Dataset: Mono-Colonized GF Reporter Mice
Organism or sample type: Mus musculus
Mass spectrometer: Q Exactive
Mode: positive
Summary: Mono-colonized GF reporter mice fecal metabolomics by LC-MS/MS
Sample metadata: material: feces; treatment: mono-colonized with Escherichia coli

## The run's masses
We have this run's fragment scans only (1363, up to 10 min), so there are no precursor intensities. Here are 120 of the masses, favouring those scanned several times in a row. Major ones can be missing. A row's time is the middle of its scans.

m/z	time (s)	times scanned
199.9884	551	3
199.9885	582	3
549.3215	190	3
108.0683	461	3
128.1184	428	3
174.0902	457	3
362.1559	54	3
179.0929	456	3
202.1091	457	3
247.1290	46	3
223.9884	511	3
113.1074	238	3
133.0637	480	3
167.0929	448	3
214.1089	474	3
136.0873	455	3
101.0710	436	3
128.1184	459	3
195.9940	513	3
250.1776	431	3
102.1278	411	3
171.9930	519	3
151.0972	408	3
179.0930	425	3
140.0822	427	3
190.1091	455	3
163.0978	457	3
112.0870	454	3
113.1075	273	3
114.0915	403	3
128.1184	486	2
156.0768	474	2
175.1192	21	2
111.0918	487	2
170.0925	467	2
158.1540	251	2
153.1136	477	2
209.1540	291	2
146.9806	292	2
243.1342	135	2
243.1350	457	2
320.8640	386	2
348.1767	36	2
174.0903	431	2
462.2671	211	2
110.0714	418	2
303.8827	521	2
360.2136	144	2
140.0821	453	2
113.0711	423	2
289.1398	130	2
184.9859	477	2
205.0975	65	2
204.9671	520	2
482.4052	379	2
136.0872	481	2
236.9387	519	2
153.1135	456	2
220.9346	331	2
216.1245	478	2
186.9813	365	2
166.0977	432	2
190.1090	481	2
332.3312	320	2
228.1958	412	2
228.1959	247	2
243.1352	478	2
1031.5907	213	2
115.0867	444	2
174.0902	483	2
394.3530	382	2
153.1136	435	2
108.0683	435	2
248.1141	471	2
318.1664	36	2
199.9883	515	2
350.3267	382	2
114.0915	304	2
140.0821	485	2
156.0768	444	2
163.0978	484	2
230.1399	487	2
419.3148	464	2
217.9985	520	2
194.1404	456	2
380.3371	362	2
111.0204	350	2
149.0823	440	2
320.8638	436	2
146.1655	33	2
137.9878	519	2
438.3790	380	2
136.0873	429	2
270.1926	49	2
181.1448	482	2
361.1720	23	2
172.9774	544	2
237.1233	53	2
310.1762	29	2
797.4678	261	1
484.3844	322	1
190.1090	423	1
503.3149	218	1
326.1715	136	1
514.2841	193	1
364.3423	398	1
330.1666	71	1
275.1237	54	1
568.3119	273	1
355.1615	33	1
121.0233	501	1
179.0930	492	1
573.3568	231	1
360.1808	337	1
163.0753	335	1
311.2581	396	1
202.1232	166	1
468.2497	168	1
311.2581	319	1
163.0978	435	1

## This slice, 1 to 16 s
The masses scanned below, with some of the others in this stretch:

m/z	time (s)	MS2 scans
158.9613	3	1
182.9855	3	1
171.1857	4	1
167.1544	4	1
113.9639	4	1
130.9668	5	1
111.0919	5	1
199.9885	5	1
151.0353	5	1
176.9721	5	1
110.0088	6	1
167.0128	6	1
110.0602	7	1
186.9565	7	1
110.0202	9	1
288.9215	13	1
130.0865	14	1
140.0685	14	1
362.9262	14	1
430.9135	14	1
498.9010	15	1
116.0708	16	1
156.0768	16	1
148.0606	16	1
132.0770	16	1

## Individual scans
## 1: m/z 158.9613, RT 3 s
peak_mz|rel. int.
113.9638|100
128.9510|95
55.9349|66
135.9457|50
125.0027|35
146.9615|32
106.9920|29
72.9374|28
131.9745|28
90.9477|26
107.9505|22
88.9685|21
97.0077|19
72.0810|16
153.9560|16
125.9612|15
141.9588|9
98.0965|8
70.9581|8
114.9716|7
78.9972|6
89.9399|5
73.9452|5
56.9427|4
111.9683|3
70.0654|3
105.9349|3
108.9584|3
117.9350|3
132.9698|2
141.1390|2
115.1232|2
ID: Reads as salt cluster ion. (p = 0.80)

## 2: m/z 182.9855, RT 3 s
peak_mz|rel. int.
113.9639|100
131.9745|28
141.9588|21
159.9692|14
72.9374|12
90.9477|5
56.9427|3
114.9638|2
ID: Reads as inorganic or metal-containing ion. (p = 0.80)

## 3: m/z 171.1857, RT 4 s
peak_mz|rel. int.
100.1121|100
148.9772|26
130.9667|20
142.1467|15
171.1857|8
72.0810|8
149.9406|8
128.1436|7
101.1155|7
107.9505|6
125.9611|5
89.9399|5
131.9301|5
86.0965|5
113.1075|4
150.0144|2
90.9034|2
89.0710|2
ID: C10H23N2+; most likely C10H22N2 as [M+H]+. No structure assigned. (p = 0.87).
Possible structures for C10H22N2 [M+H]+ (probability): N,N,N',N'-tetraethylethene-1,2-diamine, CCN(C=CN(CC)CC)CC 17%; none of these 83%
Peak formulas, by exact mass: 72.0810: C4H10N+; 86.0965: C5H12N+; 100.1121: C6H14N+; 128.1436: C8H18N+; 171.1857: C10H23N2+ (precursor)

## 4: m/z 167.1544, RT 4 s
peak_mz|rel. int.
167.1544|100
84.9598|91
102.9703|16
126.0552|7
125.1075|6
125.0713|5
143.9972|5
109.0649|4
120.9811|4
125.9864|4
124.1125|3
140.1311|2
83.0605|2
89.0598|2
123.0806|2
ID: Tentative composition C10H19N2+. The call may need more than this one scan. Much of the strong signal is not assigned to this ion.

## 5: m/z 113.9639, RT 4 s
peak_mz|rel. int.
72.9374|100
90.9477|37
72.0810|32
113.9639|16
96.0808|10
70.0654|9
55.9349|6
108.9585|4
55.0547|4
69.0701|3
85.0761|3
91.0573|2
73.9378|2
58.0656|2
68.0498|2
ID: Reads as iron adduct ion (FeC2H4NO+). A better scan would help confirm this. (p = 0.95)

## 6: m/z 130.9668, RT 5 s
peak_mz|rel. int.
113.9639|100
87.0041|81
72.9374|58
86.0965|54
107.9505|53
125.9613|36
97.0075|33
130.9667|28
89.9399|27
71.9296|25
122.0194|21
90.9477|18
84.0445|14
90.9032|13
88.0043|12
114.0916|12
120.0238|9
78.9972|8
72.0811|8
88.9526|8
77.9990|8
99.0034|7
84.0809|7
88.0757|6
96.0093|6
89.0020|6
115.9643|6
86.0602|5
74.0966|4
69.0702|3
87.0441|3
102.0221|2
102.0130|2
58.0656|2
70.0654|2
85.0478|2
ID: Reads as iron adduct ion (FeC2H5NO2+). (p = 0.97)

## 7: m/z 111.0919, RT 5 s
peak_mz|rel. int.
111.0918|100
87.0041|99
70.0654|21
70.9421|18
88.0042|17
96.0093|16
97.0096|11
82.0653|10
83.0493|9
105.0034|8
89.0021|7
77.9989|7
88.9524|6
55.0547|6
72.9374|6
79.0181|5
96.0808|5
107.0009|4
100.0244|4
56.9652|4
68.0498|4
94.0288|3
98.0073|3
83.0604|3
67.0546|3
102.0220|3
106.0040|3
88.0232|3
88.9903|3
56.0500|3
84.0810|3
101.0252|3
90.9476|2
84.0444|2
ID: Tentative composition C6H11N2+. The call may need more than this one scan.

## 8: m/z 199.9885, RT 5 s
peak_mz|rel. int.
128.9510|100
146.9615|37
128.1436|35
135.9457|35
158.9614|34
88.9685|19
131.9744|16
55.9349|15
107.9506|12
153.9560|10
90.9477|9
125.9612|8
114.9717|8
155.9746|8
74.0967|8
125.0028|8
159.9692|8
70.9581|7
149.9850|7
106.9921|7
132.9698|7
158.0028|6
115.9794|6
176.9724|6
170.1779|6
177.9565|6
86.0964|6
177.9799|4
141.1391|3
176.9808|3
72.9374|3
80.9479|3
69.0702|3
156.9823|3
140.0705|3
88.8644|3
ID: Reads as inorganic or metal-containing ion. (p = 0.80)

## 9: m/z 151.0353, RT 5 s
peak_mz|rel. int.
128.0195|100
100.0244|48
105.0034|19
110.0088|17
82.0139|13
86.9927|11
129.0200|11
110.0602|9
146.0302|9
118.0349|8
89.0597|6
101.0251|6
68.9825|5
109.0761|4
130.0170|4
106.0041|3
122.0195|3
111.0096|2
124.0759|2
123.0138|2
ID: Reads as magnesium adduct ion (MgC5H7N2O2+). (p = 0.79)

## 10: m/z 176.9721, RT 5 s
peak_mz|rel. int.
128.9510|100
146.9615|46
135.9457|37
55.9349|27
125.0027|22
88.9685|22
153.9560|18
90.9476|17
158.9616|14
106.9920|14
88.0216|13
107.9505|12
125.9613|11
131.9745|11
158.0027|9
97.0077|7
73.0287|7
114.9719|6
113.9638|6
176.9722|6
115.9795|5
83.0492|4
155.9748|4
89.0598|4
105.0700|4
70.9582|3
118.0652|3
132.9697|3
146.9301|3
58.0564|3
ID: Reads as inorganic or metal-containing ion. (p = 0.80)

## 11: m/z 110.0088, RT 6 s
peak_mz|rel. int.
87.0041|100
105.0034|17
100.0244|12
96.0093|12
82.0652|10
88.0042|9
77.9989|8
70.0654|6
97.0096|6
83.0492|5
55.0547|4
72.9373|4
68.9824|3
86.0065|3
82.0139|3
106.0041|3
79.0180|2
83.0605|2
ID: Reads as magnesium adduct ion (MgC3H4NO2+). (p = 0.94)

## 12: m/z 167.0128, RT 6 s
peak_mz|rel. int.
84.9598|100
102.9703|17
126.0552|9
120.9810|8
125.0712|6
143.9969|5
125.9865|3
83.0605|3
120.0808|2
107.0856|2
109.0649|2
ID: Reads as inorganic or metal-containing ion. (p = 0.80)

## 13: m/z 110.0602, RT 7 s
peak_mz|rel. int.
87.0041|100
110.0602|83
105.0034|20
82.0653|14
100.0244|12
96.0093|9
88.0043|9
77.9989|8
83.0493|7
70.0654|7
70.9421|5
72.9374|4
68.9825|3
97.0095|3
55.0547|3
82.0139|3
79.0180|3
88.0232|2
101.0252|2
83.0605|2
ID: The ion is C6H8NO+. A better scan would help confirm this. Much of the strong signal is not assigned to this ion.

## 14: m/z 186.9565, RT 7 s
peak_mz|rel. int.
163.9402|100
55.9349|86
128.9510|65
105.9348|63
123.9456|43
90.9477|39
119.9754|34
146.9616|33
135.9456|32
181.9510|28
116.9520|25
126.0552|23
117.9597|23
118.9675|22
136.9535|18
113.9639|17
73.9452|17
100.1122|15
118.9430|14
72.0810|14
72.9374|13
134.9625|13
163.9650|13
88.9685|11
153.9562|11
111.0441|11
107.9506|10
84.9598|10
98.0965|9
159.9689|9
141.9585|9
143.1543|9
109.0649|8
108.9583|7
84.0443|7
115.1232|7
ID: Reads as inorganic or metal-containing ion. (p = 0.80)

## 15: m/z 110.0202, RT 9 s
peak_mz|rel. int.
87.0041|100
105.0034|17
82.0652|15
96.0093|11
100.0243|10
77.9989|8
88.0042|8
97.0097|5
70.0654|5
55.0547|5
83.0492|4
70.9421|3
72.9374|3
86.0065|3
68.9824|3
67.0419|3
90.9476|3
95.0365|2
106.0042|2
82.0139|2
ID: Reads as inorganic or metal-containing ion. (p = 0.91)

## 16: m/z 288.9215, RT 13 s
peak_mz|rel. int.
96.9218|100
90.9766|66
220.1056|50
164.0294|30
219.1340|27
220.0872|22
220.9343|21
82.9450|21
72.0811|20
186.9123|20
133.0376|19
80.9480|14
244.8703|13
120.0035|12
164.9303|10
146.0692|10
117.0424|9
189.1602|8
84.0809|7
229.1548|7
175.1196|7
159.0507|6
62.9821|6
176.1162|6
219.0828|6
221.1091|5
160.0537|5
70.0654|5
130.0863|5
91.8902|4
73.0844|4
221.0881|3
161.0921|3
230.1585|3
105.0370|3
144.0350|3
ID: Reads as inorganic or metal-containing ion. A better scan would help confirm this. (p = 0.77)

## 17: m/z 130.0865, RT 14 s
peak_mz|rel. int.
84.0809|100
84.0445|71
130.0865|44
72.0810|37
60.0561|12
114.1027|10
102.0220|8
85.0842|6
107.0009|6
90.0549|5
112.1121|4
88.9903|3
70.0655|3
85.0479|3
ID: Tentatively Pipecolic acid, O=C(O)C1CCCCN1 (C6H11NO2, [M+H]+). (p = 0.66). Class: Carboxylic acids and derivatives.
Possible structures for C6H11NO2 [M+H]+ (probability): Pipecolic acid, O=C(O)C1CCCCN1 66%; none of these 34%
Peak formulas, by exact mass: 72.0810: C4H10N+; 84.0445: C4H6NO+; 84.0809: C5H10N+; 90.0549: C3H8NO2+; 130.0865: C6H12NO2+ (precursor)

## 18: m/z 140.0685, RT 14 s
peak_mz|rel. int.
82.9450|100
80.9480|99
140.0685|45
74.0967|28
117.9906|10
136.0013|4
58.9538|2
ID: Tentative composition C5H11NNaO2+. This ion alone may not settle the call. Much of the strong signal is not assigned to this ion.

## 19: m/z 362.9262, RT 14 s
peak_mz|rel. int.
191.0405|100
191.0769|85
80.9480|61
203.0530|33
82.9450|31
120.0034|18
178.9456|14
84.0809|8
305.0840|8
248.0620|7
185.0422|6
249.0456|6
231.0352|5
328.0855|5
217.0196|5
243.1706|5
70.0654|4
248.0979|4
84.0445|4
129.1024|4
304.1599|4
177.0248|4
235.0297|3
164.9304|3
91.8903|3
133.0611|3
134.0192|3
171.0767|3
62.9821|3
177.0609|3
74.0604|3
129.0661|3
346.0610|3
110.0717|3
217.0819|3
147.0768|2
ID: Reads as salt cluster ion. A better scan would help confirm this. (p = 0.78)

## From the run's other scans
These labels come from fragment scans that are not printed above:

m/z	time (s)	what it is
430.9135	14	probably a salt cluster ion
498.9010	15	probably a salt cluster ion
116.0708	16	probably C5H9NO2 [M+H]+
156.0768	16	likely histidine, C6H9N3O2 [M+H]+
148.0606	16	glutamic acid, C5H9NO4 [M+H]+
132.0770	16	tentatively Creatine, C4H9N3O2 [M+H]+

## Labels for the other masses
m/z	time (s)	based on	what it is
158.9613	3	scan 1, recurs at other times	probably a salt cluster ion (perhaps background, or a peak's tail)
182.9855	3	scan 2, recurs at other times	probably an inorganic or metal-containing ion (perhaps background, or a peak's tail)
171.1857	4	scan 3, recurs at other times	probably C10H22N2 [M+H]+ (perhaps background, or a peak's tail)
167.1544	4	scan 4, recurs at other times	tentatively C10H19N2+ (the spectrum may be mixed) (perhaps background, or a peak's tail)
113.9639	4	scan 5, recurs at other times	probably an iron adduct ion (perhaps background, or a peak's tail)
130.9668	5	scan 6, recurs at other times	probably an iron adduct ion (perhaps background, or a peak's tail)
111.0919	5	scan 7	tentatively C6H11N2+
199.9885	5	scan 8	probably an inorganic or metal-containing ion
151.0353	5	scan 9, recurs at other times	probably a magnesium adduct ion (perhaps background, or a peak's tail)
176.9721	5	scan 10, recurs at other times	probably an inorganic or metal-containing ion (perhaps background, or a peak's tail)
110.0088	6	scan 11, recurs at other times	probably a magnesium adduct ion (perhaps background, or a peak's tail)
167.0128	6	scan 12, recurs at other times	probably an inorganic or metal-containing ion (perhaps background, or a peak's tail)
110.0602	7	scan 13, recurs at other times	probably C6H8NO+ (the spectrum may be mixed) (perhaps background, or a peak's tail)
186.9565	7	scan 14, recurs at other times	probably an inorganic or metal-containing ion (perhaps background, or a peak's tail)
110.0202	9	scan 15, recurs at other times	probably an inorganic or metal-containing ion (perhaps background, or a peak's tail)
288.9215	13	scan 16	probably an inorganic or metal-containing ion
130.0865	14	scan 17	tentatively Pipecolic acid, C6H11NO2 [M+H]+
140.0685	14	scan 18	tentatively C5H11NNaO2+ (the spectrum may be mixed)
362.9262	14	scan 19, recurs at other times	probably a salt cluster ion (perhaps background, or a peak's tail)